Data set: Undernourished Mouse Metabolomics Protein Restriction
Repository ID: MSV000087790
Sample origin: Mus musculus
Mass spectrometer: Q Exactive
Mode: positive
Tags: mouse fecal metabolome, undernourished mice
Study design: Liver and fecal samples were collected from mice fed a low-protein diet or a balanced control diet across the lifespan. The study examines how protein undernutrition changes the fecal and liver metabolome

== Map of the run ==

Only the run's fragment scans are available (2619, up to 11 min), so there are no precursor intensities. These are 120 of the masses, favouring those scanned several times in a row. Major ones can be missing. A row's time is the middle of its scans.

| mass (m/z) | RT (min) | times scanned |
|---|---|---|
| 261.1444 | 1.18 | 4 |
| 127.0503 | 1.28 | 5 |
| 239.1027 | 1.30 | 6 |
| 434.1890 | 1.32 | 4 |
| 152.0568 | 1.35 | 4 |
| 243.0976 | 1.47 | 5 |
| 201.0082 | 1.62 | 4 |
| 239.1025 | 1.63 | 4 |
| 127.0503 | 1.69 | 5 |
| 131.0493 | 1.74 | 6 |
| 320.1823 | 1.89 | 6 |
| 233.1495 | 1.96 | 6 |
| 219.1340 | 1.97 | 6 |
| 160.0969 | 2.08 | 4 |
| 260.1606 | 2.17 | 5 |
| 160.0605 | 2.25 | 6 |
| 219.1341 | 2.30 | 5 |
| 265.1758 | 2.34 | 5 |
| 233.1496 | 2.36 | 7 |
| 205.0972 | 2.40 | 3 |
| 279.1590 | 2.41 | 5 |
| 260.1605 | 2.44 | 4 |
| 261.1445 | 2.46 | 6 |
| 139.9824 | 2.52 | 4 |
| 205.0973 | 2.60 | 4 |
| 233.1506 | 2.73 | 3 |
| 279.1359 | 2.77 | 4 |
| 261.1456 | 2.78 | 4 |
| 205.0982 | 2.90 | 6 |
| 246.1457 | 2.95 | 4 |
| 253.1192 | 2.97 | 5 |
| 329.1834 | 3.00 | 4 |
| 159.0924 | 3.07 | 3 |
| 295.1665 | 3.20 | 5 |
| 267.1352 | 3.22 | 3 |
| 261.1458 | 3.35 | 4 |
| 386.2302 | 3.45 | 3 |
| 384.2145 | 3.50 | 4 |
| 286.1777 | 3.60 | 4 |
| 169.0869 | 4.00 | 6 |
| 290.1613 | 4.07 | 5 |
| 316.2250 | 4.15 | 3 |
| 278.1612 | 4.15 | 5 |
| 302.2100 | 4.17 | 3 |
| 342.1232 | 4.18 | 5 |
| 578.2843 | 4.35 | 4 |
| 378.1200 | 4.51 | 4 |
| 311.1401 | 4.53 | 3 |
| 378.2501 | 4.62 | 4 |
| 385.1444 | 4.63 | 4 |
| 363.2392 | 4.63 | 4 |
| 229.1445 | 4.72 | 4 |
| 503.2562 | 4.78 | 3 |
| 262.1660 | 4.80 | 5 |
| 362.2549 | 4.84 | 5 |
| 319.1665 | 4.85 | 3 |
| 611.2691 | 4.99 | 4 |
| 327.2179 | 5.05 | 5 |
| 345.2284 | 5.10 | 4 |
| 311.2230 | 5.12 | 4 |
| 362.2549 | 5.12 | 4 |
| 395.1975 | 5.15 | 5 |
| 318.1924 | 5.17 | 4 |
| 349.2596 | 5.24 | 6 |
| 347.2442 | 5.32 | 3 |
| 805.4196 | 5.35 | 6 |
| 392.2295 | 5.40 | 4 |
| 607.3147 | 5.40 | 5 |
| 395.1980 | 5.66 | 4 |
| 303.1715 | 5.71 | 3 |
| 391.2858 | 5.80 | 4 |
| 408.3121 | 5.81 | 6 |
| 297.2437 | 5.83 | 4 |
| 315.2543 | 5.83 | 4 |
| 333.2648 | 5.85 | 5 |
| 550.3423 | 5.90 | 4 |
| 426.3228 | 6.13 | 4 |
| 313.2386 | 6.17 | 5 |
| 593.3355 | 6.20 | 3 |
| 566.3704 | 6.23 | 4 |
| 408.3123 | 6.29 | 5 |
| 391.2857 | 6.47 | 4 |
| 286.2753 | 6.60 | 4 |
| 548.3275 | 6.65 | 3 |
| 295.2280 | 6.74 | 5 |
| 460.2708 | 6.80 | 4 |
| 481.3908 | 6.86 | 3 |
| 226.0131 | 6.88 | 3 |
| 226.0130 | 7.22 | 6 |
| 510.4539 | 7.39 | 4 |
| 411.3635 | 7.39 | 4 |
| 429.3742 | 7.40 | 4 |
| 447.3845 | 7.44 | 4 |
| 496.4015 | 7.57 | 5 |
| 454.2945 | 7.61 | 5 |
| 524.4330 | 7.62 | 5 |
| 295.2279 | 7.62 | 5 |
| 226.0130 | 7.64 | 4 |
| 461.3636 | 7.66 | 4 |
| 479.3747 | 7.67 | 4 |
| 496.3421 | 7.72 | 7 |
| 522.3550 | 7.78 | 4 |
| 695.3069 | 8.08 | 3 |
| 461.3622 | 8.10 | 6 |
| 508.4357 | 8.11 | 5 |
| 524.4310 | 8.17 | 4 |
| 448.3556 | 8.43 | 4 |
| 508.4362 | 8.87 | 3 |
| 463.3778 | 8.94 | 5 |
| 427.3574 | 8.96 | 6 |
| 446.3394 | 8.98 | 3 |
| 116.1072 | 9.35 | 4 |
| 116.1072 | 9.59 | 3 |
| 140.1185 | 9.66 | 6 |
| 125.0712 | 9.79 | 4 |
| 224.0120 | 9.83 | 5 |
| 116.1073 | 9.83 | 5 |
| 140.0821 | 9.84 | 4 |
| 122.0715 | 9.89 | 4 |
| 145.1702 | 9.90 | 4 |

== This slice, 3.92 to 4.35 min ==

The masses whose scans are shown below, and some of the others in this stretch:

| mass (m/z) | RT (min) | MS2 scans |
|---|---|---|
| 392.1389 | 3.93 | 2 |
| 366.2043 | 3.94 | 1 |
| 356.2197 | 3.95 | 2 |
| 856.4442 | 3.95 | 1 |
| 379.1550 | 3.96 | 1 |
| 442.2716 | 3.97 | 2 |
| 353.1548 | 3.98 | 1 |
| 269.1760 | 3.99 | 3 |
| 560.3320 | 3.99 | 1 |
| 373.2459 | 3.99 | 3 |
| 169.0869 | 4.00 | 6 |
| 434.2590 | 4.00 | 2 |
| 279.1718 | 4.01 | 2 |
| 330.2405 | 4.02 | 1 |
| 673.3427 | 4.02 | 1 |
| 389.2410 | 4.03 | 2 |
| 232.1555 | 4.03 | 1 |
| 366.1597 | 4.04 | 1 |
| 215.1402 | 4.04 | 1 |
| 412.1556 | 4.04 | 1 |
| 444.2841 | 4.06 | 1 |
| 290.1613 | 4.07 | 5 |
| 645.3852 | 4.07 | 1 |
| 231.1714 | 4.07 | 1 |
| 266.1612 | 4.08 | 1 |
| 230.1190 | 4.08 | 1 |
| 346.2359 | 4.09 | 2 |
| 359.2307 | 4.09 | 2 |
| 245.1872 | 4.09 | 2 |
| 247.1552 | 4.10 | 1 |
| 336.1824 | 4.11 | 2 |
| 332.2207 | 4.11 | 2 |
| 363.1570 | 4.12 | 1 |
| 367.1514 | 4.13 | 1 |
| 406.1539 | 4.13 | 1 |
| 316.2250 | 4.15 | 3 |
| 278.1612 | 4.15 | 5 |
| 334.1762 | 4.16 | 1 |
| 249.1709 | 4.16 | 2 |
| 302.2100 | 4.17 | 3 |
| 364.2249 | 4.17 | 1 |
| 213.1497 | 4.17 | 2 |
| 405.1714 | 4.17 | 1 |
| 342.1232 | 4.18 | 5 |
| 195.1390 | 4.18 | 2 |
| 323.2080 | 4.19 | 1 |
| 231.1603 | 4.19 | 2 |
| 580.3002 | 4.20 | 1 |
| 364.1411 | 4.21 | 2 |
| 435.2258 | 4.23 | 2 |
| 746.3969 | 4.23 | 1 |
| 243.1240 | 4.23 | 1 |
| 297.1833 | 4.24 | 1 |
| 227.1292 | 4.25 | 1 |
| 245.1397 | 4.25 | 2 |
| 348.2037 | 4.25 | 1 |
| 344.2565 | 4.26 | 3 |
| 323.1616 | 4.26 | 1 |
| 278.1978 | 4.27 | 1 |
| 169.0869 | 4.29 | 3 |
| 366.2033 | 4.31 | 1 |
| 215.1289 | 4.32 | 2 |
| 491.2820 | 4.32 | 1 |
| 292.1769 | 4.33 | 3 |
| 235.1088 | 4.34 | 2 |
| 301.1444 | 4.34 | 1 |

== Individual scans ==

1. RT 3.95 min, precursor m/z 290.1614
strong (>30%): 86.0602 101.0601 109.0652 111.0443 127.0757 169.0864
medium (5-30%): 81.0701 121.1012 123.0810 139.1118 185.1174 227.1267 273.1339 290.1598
The ion is C13H24NO6+.
Annotated peaks:
  81.0701: C6H9+
  101.0601: C5H9O2+ loss of C8H15NO4
  109.0652: C7H9O+ loss of C6H15NO5
  111.0443: C6H7O2+ loss of C7H17NO4
  121.1012: C9H13+ loss of C4H11NO6
  123.0810: C8H11O+ loss of C5H13NO5
  127.0757: C7H11O2+ loss of C6H13NO4
  139.1118: C9H15O+ loss of C4H9NO5
  169.0864: C9H13O3+ loss of C4H11NO3
  185.1174: C10H17O3+ loss of C3H7NO3
  227.1267: C12H19O4+ loss of CH5NO2
  273.1339: C13H21O6+ loss of NH3
  290.1598: precursor

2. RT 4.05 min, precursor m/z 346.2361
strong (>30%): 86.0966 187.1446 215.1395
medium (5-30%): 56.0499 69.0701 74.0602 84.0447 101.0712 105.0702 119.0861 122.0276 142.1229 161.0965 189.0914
C16H32N3O5+; most likely C16H31N3O5 as [M+H]+. No structure assigned. Class: Polypeptides. This scan alone may not settle the call.
Chance of each structure for C16H31N3O5 [M+H]+:
  Thr-Ile-Ile, CCC(C)C(NC(=O)C(NC(=O)C(N)C(C)O)C(C)CC)C(=O)O 0.10
  Thr-Ile-Leu, CCC(C)C(NC(=O)C(N)C(C)O)C(=O)NC(CC(C)C)C(=O)O 0.06
  Thr-Leu-Ile, CCC(C)C(NC(=O)C(CC(C)C)NC(=O)C(N)C(C)O)C(=O)O 0.04
  other 0.80
Annotated peaks:
  56.0499: C3H6N+
  69.0701: C5H9+
  74.0602: C3H8NO+
  84.0447: C4H6NO+
  86.0966: C5H12N+
  101.0712: C4H9N2O+
  105.0702: C8H9+
  119.0861: C9H11+
  142.1229: C8H16NO+
  161.0965: C11H13O+
  187.1446: C9H19N2O2+ loss of C7H13NO3
  189.0914: C12H13O2+
  215.1395: C10H19N2O3+ loss of C6H13NO2

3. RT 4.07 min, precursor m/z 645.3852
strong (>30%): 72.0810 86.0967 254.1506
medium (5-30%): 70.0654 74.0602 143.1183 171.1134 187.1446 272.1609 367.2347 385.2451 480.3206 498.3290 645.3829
C29H53N6O10+; most likely C29H52N6O10 as [M+H]+. No structure assigned.
Annotated peaks:
  70.0654: C4H8N+
  72.0810: C4H10N+
  74.0602: C3H8NO+
  86.0967: C5H12N+
  143.1183: C7H15N2O+
  171.1134: C8H15N2O2+
  187.1446: C9H19N2O2+
  254.1506: C12H20N3O3+
  272.1609: C12H22N3O4+
  645.3829: precursor

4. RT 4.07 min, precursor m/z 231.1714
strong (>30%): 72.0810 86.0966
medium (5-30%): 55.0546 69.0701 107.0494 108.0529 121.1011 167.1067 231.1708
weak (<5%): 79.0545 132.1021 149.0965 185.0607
[M+H]+ of C11H22N2O3; a weak lead is ValylIsoleucine, CCC(C)C(NC(=O)C(N)C(C)C)C(=O)O or something close to it. Class: Carboxylic acids and derivatives.
Annotated peaks:
  55.0546: C4H7+ loss of C7H16N2O3
  69.0701: C5H9+ loss of C6H14N2O3
  72.0810: C4H10N+ loss of C7H13NO3
  79.0545: C6H7+
  86.0966: C5H12N+ loss of C6H11NO3
  107.0494: C7H7O+
  121.1011: C9H13+
  132.1021: C6H14NO2+ loss of C5H9NO
  149.0965: C10H13O+
  167.1067: C10H15O2+
  231.1708: precursor

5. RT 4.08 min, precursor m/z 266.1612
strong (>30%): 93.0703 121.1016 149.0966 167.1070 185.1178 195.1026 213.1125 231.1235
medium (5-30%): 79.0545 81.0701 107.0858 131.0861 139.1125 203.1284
A weak lead: MG 8:1;O2, C11H20O6, [M+NH4]+. This scan alone may not settle the call.
Annotated peaks:
  79.0545: C6H7+
  81.0701: C6H9+
  93.0703: C7H9+
  107.0858: C8H11+
  121.1016: C9H13+
  131.0861: C10H11+
  139.1125: C9H15O+
  149.0966: C10H13O+
  167.1070: C10H15O2+
  185.1178: C10H17O3+
  195.1026: C11H15O3+
  203.1284: C10H19O4+ loss of CH5NO2
  213.1125: C11H17O4+ loss of 2 H2O + NH3
  231.1235: C11H19O5+ loss of H2O + NH3

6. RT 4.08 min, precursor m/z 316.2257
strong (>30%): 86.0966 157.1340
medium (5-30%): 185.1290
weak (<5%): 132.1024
C15H30N3O4+; most likely C15H29N3O4 as [M+H]+. No structure assigned.
Annotated peaks:
  86.0966: C5H12N+
  132.1024: C6H14NO2+ loss of C9H16N2O2
  157.1340: C8H17N2O+ loss of C7H13NO3
  185.1290: C9H17N2O2+ loss of C6H13NO2

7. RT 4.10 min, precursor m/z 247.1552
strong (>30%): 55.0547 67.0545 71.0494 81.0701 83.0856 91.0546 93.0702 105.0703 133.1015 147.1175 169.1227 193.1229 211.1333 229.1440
C12H23O5+; most likely C12H22O5 as [M+H]+. No structure assigned.
Annotated peaks:
  55.0547: C4H7+ loss of C8H16O5
  67.0545: C5H7+ loss of C7H16O5
  71.0494: C4H7O+ loss of C8H16O4
  81.0701: C6H9+ loss of C6H14O5
  83.0856: C6H11+ loss of C6H12O5
  91.0546: C7H7+
  93.0702: C7H9+
  105.0703: C8H9+
  133.1015: C10H13+
  147.1175: C11H15+
  169.1227: C10H17O2+ loss of C2H6O3
  193.1229: C12H17O2+ loss of 3 H2O
  211.1333: C12H19O3+ loss of 2 H2O
  229.1440: C12H21O4+ loss of H2O

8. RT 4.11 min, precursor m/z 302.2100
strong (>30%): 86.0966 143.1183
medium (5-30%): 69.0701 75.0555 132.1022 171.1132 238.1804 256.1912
C14H28N3O4+; most likely C14H27N3O4 as [M+H]+. No structure assigned.
Chance of each structure for C14H27N3O4 [M+H]+:
  Gly-Ile-Ile, CCC(C)C(NC(=O)C(NC(=O)CN)C(C)CC)C(=O)O 0.17
  Gly-Leu-Ile, CCC(C)C(NC(=O)C(CC(C)C)NC(=O)CN)C(=O)O 0.05
  Gly-Ile-Leu, CCC(C)C(NC(=O)CN)C(=O)NC(CC(C)C)C(=O)O 0.04
  other 0.74
Annotated peaks:
  69.0701: C5H9+
  75.0555: C2H7N2O+
  86.0966: C5H12N+
  132.1022: C6H14NO2+ loss of C8H14N2O2
  143.1183: C7H15N2O+ loss of C7H13NO3
  171.1132: C8H15N2O2+ loss of C6H13NO2

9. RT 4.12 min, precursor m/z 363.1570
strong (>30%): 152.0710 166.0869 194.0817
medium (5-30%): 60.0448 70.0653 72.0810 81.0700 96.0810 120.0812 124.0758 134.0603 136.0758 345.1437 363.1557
C18H23N2O6+; most likely C18H22N2O6 as [M+H]+. No structure assigned.
Annotated peaks:
  60.0448: C2H6NO+
  70.0653: C4H8N+
  72.0810: C4H10N+
  81.0700: C6H9+
  96.0810: C6H10N+
  120.0812: C8H10N+
  124.0758: C7H10NO+
  134.0603: C8H8NO+
  136.0758: C8H10NO+
  152.0710: C8H10NO2+
  166.0869: C9H12NO2+ loss of C9H11NO4
  194.0817: C10H12NO3+ loss of C8H11NO3
  345.1437: C18H21N2O5+ loss of H2O
  363.1557: precursor

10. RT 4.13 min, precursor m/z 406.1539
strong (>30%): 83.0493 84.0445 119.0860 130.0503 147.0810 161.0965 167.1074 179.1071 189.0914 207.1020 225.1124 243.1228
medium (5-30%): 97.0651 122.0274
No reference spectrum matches. Candidate ion formulas, none certain: C17H28NO8S+ 0.33. Low-mass fragments fit 130.0503 C5H8NO3+, 119.0860 C9H11+, 84.0445 C4H6NO+.

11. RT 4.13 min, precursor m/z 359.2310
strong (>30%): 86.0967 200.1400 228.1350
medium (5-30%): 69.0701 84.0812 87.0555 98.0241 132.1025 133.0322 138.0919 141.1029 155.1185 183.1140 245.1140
[M+H]+ of C16H30N4O5; a weak lead is Asn-Leu-Ile, CCC(C)C(NC(=O)C(CC(C)C)NC(=O)C(N)CC(N)=O)C(=O)O or something close to it. Class: Polypeptides.
Annotated peaks:
  69.0701: C5H9+
  84.0812: C5H10N+
  86.0967: C5H12N+
  87.0555: C3H7N2O+
  98.0241: C4H4NO2+
  132.1025: C6H14NO2+
  138.0919: C8H12NO+
  141.1029: C7H13N2O+
  155.1185: C8H15N2O+
  183.1140: C9H15N2O2+ loss of C7H16N2O3
  200.1400: C9H18N3O2+ loss of C7H13NO3
  228.1350: C10H18N3O3+ loss of C6H13NO2
  245.1140: C10H17N2O5+ loss of C6H14N2

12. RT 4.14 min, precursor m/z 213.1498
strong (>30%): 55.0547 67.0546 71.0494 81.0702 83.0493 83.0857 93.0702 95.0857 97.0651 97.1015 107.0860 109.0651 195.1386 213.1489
The ion is best explained as C12H21O3+.
Annotated peaks:
  55.0547: C4H7+ loss of C8H14O3
  67.0546: C5H7+ loss of C7H14O3
  71.0494: C4H7O+ loss of C8H14O2
  81.0702: C6H9+ loss of C6H12O3
  83.0493: C5H7O+ loss of C7H14O2
  83.0857: C6H11+ loss of C6H10O3
  93.0702: C7H9+ loss of C5H12O3
  95.0857: C7H11+ loss of C5H10O3
  97.0651: C6H9O+ loss of C6H12O2
  97.1015: C7H13+ loss of C5H8O3
  107.0860: C8H11+ loss of C4H10O3
  109.0651: C7H9O+ loss of C5H12O2
  195.1386: C12H19O2+ loss of H2O
  213.1489: precursor

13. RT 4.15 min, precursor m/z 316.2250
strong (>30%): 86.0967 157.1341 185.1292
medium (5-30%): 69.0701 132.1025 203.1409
C15H30N3O4+; most likely C15H29N3O4 as [M+H]+. No structure assigned.
Annotated peaks:
  69.0701: C5H9+
  86.0967: C5H12N+
  132.1025: C6H14NO2+ loss of C9H16N2O2
  157.1341: C8H17N2O+ loss of C7H13NO3
  185.1292: C9H17N2O2+ loss of C6H13NO2
  203.1409: C9H19N2O3+ loss of C6H11NO

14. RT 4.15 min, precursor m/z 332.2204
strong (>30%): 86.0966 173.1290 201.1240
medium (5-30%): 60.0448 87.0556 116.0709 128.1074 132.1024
C15H30N3O5+; most likely C15H29N3O5 as [M+H]+. No structure assigned. Class: Carboxylic acids and derivatives.
Chance of each structure for C15H29N3O5 [M+H]+:
  Ser-Ile-Ile, CCC(C)C(NC(=O)C(NC(=O)C(N)CO)C(C)CC)C(=O)O 0.16
  Ser-Ile-Leu, CCC(C)C(NC(=O)C(N)CO)C(=O)NC(CC(C)C)C(=O)O 0.10
  Ser-Leu-Leu, CC(C)CC(NC(=O)C(CC(C)C)NC(=O)C(N)CO)C(=O)O 0.04
  Ser-Leu-Ile, CCC(C)C(NC(=O)C(CC(C)C)NC(=O)C(N)CO)C(=O)O 0.04
  other 0.66
Annotated peaks:
  60.0448: C2H6NO+
  86.0966: C5H12N+
  87.0556: C3H7N2O+
  116.0709: C5H10NO2+
  128.1074: C7H14NO+
  132.1024: C6H14NO2+
  173.1290: C8H17N2O2+ loss of C7H13NO3
  201.1240: C9H17N2O3+ loss of C6H13NO2

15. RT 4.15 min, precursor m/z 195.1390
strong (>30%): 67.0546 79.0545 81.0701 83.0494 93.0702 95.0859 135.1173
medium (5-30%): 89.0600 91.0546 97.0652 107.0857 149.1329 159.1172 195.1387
The ion is C12H19O2+.
Annotated peaks:
  67.0546: C5H7+ loss of C7H12O2
  79.0545: C6H7+ loss of C6H12O2
  81.0701: C6H9+ loss of C6H10O2
  83.0494: C5H7O+ loss of C7H12O
  91.0546: C7H7+ loss of C5H12O2
  93.0702: C7H9+ loss of C5H10O2
  95.0859: C7H11+ loss of C5H8O2
  97.0652: C6H9O+ loss of C6H10O
  107.0857: C8H11+ loss of C4H8O2
  135.1173: C10H15+ loss of C2H4O2
  149.1329: C11H17+ loss of CH2O2
  159.1172: C12H15+ loss of 2 H2O
  195.1387: precursor

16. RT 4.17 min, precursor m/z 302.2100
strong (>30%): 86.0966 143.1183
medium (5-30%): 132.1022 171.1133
C14H28N3O4+; most likely C14H27N3O4 as [M+H]+. No structure assigned.
Chance of each structure for C14H27N3O4 [M+H]+:
  Gly-Ile-Ile, CCC(C)C(NC(=O)C(NC(=O)CN)C(C)CC)C(=O)O 0.17
  Gly-Leu-Ile, CCC(C)C(NC(=O)C(CC(C)C)NC(=O)CN)C(=O)O 0.05
  Gly-Ile-Leu, CCC(C)C(NC(=O)CN)C(=O)NC(CC(C)C)C(=O)O 0.04
  other 0.74
Annotated peaks:
  86.0966: C5H12N+
  132.1022: C6H14NO2+ loss of C8H14N2O2
  143.1183: C7H15N2O+ loss of C7H13NO3
  171.1133: C8H15N2O2+ loss of C6H13NO2

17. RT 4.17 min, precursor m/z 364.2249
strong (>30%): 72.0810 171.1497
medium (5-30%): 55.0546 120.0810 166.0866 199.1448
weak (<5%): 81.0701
Likely Val-Val-Phe, CC(C)C(N)C(=O)NC(C(=O)NC(Cc1ccccc1)C(=O)O)C(C)C or a close isomer (C19H29N3O4, [M+H]+). Class: Polypeptides.
Annotated peaks:
  55.0546: C4H7+
  72.0810: C4H10N+
  81.0701: C6H9+
  120.0810: C8H10N+
  166.0866: C9H12NO2+ loss of C10H18N2O2
  171.1497: C9H19N2O+ loss of C10H11NO3
  199.1448: C10H19N2O2+ loss of C9H11NO2

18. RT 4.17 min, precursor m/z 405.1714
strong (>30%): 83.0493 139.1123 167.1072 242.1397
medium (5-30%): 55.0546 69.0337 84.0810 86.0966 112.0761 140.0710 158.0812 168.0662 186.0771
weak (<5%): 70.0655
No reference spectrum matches. No confident formula. Low-mass fragments fit 86.0966 C5H12N+, 84.0810 C5H10N+, 55.0546 C4H7+.

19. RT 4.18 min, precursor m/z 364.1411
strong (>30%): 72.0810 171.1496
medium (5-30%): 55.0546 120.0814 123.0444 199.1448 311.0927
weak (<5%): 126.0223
Ion formula probably C15H26NO7S+. This scan alone may not settle the call.
Chance of each structure for C15H25NO7S [M+H]+:
  NC(CSC(CC(=O)CCCCCCCC(=O)O)C(=O)O)C(=O)O (in silico) 0.11
  other 0.89
Annotated peaks:
  55.0546: C4H7+
  72.0810: C4H10N+
  120.0814: C8H10N+
  123.0444: C7H7O2+
  126.0223: C2H8NO3S+
  311.0927: C15H19O5S+ loss of 2 H2O + NH3

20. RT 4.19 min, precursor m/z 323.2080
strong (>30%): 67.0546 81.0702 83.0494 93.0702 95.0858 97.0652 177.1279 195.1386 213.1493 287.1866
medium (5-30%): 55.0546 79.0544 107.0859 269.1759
A weak lead: MG 12:0;O3, C15H30O7, [M+H]+.
Annotated peaks:
  55.0546: C4H7+
  67.0546: C5H7+
  79.0544: C6H7+
  81.0702: C6H9+
  83.0494: C5H7O+
  93.0702: C7H9+
  95.0858: C7H11+
  97.0652: C6H9O+
  107.0859: C8H11+
  177.1279: C12H17O+
  195.1386: C12H19O2+
  213.1493: C12H21O3+
  269.1759: C15H25O4+ loss of 3 H2O
  287.1866: C15H27O5+ loss of 2 H2O

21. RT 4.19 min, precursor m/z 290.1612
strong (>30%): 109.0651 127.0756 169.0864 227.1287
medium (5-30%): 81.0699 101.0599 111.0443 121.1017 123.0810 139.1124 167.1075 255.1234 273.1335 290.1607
C13H24NO6+; most likely C13H20O6 as [M+NH4]+. No structure assigned.
Annotated peaks:
  81.0699: C6H9+
  101.0599: C5H9O2+ loss of C8H15NO4
  109.0651: C7H9O+ loss of C6H15NO5
  111.0443: C6H7O2+ loss of C7H17NO4
  121.1017: C9H13+ loss of C4H11NO6
  123.0810: C8H11O+ loss of C5H13NO5
  127.0756: C7H11O2+ loss of C6H13NO4
  139.1124: C9H15O+ loss of C4H9NO5
  167.1075: C10H15O2+ loss of C3H9NO4
  169.0864: C9H13O3+ loss of C4H11NO3
  227.1287: C12H19O4+ loss of CH5NO2
  255.1234: C13H19O5+ loss of H2O + NH3
  273.1335: C13H21O6+ loss of NH3
  290.1607: precursor

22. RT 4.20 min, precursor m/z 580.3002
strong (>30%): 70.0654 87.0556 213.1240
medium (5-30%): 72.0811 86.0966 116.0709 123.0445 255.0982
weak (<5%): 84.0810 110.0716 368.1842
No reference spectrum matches. No confident formula. Low-mass fragments fit 116.0709 C5H10NO2+, 87.0556 C3H7N2O+, 86.0966 C5H12N+, 72.0811 C4H10N+, 70.0654 C4H8N+.

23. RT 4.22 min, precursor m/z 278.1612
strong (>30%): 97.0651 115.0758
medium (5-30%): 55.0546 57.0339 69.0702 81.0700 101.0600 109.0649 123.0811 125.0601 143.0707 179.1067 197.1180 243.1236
C12H24NO6+; most likely C12H20O6 as [M+NH4]+. No structure assigned.
Annotated peaks:
  55.0546: C4H7+
  57.0339: C3H5O+
  69.0702: C5H9+
  81.0700: C6H9+ loss of C6H15NO6
  97.0651: C6H9O+ loss of C6H15NO5
  101.0600: C5H9O2+ loss of C7H15NO4
  109.0649: C7H9O+
  115.0758: C6H11O2+ loss of C6H13NO4
  123.0811: C8H11O+
  125.0601: C7H9O2+
  143.0707: C7H11O3+ loss of C5H13NO3
  179.1067: C11H15O2+
  197.1180: C11H17O3+
  243.1236: C12H19O5+ loss of H2O + NH3

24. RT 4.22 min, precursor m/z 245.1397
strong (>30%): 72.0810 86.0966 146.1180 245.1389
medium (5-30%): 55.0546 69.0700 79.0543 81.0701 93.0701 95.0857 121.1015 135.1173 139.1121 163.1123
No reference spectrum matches. Candidate ion formulas, none certain: C13H17N4O+ 0.67. If right, neutral C13H16N4O, [M+H]+. Under C13H17N4O+: fragments: 163.1123 C11H15O+, 139.1121 C9H15O+, 135.1173 C10H15+, 121.1015 C9H13+, 95.0857 C7H11+, 93.0701 C7H9+, 86.0966 C5H12N+, 81.0701 C6H9+, 79.0543 C6H7+, 72.0810 C4H10N+, 69.0700 C5H9+, 55.0546 C4H7+.

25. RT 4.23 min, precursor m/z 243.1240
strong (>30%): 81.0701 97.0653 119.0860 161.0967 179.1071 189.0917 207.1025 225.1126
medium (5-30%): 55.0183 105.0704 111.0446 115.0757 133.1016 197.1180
Comes out with scan 23, and together they fit one molecule, C12H20O6, as [M+NH4]+ there and [M+H-H2O]+ here. The ion is then C12H19O5+.
Annotated peaks:
  55.0183: C3H3O+ loss of C9H16O4
  81.0701: C6H9+ loss of C6H10O5
  97.0653: C6H9O+ loss of C6H10O4
  105.0704: C8H9+ loss of C4H10O5
  111.0446: C6H7O2+ loss of C6H12O3
  119.0860: C9H11+ loss of C3H8O5
  133.1016: C10H13+ loss of C2H6O5
  161.0967: C11H13O+
  179.1071: C11H15O2+ loss of CH2O2 + H2O
  189.0917: C12H13O2+ loss of 3 H2O
  197.1180: C11H17O3+ loss of CH2O2
  207.1025: C12H15O3+ loss of 2 H2O

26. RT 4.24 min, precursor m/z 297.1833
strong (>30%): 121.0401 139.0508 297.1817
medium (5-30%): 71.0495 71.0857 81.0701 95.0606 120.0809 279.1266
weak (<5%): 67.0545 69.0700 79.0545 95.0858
Ion formula probably C15H25N2O4+. Another ion of the same compound would help confirm this.
Annotated peaks:
  67.0545: C5H7+
  69.0700: C5H9+
  71.0495: C4H7O+
  71.0857: C5H11+
  79.0545: C6H7+
  81.0701: C6H9+
  95.0606: C5H7N2+
  95.0858: C7H11+
  120.0809: C8H10N+ loss of C7H15NO4
  121.0401: C6H5N2O+ loss of C9H20O3
  139.0508: C6H7N2O2+ loss of C9H18O2
  297.1817: precursor

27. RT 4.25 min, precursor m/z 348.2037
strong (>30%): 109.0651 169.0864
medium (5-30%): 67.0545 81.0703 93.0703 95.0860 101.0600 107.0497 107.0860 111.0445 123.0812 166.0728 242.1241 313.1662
C16H30NO7+; most likely C16H26O7 as [M+NH4]+. No structure assigned.
Annotated peaks:
  67.0545: C5H7+
  81.0703: C6H9+
  93.0703: C7H9+
  95.0860: C7H11+
  101.0600: C5H9O2+
  107.0497: C7H7O+
  107.0860: C8H11+
  109.0651: C7H9O+
  111.0445: C6H7O2+
  123.0812: C8H11O+
  166.0728: C5H12NO5+ loss of C11H18O2
  169.0864: C9H13O3+ loss of C7H17NO4
  242.1241: C8H20NO7+ loss of C8H10
  313.1662: C16H25O6+ loss of H2O + NH3

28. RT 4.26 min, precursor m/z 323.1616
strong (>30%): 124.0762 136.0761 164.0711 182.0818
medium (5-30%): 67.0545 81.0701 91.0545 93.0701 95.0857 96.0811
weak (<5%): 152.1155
Ion formula probably C16H23N2O5+. This scan alone may not settle the call.
Annotated peaks:
  67.0545: C5H7+
  81.0701: C6H9+
  91.0545: C7H7+
  93.0701: C7H9+
  95.0857: C7H11+
  96.0811: C6H10N+
  124.0762: C7H10NO+ loss of C9H13NO4
  136.0761: C8H10NO+ loss of C8H13NO4
  164.0711: C9H10NO2+ loss of C7H13NO3
  182.0818: C9H12NO3+ loss of C7H11NO2

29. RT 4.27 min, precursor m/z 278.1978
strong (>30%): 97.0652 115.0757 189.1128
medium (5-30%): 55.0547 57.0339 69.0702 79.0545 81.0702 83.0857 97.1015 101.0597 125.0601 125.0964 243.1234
C13H28NO5+; most likely C13H24O5 as [M+NH4]+. No structure assigned.
Chance of each structure for C13H24O5 [M+NH4]+:
  9-(4-hydroxybutoxy)-9-oxononanoic acid, O=C(O)CCCCCCCC(=O)OCCCCO 0.15
  other 0.85
Annotated peaks:
  55.0547: C4H7+
  57.0339: C3H5O+
  69.0702: C5H9+
  79.0545: C6H7+
  81.0702: C6H9+
  83.0857: C6H11+ loss of C7H17NO5
  97.0652: C6H9O+
  97.1015: C7H13+ loss of C6H15NO5
  101.0597: C5H9O2+ loss of C8H19NO3
  115.0757: C6H11O2+ loss of C7H17NO3
  125.0601: C7H9O2+
  125.0964: C8H13O+
  189.1128: C9H17O4+ loss of C4H11NO

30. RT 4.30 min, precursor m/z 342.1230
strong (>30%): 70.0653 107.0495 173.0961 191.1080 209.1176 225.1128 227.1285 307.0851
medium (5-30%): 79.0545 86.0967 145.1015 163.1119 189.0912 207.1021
Ion formula probably C12H24NO8S+.
Annotated peaks:
  79.0545: C6H7+
  107.0495: C7H7O+
  145.1015: C11H13+
  163.1119: C11H15O+
  173.0961: C12H13O+
  307.0851: C12H19O7S+ loss of H2O + NH3

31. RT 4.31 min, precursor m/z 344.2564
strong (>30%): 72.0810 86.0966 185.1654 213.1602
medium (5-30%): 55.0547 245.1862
C17H34N3O4+; most likely C17H33N3O4 as [M+H]+. No structure assigned. Class: Polypeptides.
Chance of each structure for C17H33N3O4 [M+H]+:
  Val-Ile-Ile, CCC(C)C(NC(=O)C(NC(=O)C(N)C(C)C)C(C)CC)C(=O)O 0.06
  Val-Ile-Leu, CCC(C)C(NC(=O)C(N)C(C)C)C(=O)NC(CC(C)C)C(=O)O 0.04
  Val-Leu-Ile, CCC(C)C(NC(=O)C(CC(C)C)NC(=O)C(N)C(C)C)C(=O)O 0.03
  other 0.87
Annotated peaks:
  55.0547: C4H7+
  72.0810: C4H10N+
  86.0966: C5H12N+
  185.1654: C10H21N2O+ loss of C7H13NO3
  213.1602: C11H21N2O2+ loss of C6H13NO2
  245.1862: C12H25N2O3+ loss of C5H9NO

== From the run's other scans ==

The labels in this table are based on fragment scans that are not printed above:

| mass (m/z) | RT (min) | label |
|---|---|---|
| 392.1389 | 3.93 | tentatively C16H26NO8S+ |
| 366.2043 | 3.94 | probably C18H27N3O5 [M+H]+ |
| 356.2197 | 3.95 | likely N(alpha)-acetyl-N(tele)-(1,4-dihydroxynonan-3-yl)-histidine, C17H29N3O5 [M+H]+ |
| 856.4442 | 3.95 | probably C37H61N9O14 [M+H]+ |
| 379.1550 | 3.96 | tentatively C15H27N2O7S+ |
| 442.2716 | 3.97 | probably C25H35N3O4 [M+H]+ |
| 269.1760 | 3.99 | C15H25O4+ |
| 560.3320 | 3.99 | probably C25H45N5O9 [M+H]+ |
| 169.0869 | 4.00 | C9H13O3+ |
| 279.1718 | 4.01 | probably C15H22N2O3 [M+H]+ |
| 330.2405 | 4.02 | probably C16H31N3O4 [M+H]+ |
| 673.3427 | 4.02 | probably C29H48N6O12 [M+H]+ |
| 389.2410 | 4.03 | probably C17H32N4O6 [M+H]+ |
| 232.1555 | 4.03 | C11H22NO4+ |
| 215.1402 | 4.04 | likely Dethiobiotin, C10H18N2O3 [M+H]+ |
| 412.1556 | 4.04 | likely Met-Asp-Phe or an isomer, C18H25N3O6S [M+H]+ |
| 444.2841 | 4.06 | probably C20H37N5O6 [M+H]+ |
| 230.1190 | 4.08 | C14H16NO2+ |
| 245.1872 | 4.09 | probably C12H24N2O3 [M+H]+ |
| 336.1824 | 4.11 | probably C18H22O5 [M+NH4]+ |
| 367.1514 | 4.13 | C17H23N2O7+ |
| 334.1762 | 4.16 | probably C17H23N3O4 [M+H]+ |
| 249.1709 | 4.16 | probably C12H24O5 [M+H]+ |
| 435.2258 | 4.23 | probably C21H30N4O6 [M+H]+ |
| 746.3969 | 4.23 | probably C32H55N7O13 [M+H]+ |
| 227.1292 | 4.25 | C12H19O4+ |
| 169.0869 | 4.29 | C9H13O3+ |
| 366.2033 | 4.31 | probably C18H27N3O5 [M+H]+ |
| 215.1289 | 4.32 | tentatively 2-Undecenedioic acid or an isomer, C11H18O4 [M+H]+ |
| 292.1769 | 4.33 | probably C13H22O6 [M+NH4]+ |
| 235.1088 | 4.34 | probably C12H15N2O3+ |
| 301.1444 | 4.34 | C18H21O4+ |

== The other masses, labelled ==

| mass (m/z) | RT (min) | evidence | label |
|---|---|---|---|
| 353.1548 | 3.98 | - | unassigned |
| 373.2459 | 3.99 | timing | probably [M+NH4]+ of the molecule that gives 356.2197 (C17H29N3O5) |
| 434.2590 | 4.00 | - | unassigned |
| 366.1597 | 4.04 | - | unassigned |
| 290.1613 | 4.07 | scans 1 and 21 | probably C13H20O6 [M+NH4]+ |
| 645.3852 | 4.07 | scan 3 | probably C29H52N6O10 [M+H]+ |
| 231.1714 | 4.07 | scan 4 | tentatively ValylIsoleucine or an isomer, C11H22N2O3 [M+H]+ |
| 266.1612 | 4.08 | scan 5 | tentatively MG 8:1;O2, C11H20O6 [M+NH4]+ |
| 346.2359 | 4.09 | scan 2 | probably C16H31N3O5 [M+H]+ |
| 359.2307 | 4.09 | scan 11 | tentatively Asn-Leu-Ile or an isomer, C16H30N4O5 [M+H]+ |
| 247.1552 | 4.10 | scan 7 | probably C12H22O5 [M+H]+ |
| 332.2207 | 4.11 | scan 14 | probably C15H29N3O5 [M+H]+ |
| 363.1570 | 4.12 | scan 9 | probably C18H22N2O6 [M+H]+ |
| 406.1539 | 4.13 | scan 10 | unassigned |
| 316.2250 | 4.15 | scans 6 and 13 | probably C15H29N3O4 [M+H]+ |
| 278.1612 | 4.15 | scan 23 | probably C12H20O6 [M+NH4]+ |
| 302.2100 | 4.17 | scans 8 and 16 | probably C14H27N3O4 [M+H]+ |
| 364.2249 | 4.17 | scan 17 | likely Val-Val-Phe or an isomer, C19H29N3O4 [M+H]+ |
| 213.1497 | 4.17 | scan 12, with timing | probably [M+H-2H2O]+ of the molecule that gives 249.1709 (C12H24O5) |
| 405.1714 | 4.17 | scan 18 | unassigned |
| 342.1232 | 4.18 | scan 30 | tentatively C12H24NO8S+ |
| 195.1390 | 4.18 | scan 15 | C12H19O2+ |
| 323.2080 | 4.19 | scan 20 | tentatively MG 12:0;O3, C15H30O7 [M+H]+ |
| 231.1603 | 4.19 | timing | probably [M+H-H2O]+ of the molecule that gives 249.1709 (C12H24O5) |
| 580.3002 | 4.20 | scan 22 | unassigned |
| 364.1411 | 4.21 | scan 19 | tentatively C15H26NO7S+ |
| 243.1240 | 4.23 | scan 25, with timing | probably [M+H-H2O]+ of the molecule that gives 278.1612 (C12H20O6) |
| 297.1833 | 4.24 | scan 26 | tentatively C15H25N2O4+ |
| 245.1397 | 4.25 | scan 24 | unassigned |
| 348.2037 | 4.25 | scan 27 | probably C16H26O7 [M+NH4]+ |
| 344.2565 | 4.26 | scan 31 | probably C17H33N3O4 [M+H]+ |
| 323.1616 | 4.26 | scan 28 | tentatively C16H23N2O5+ |
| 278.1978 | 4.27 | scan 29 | probably C13H24O5 [M+NH4]+ |
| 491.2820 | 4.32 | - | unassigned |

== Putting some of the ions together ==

- At 3.95 min, 2 masses probably come from one molecule, likely N(alpha)-acetyl-N(tele)-(1,4-dihydroxynonan-3-yl)-histidine (C17H29N3O5): 356.2197 [M+H]+ and 373.2459 [M+NH4]+.
- At 4.15 min, 2 masses probably come from one molecule, C12H20O6: 278.1612 [M+NH4]+ and 243.1240 [M+H-H2O]+.
- At 4.16 min, 3 masses probably come from one molecule, C12H24O5: 249.1709 [M+H]+, 231.1603 [M+H-H2O]+ and 213.1497 [M+H-2H2O]+.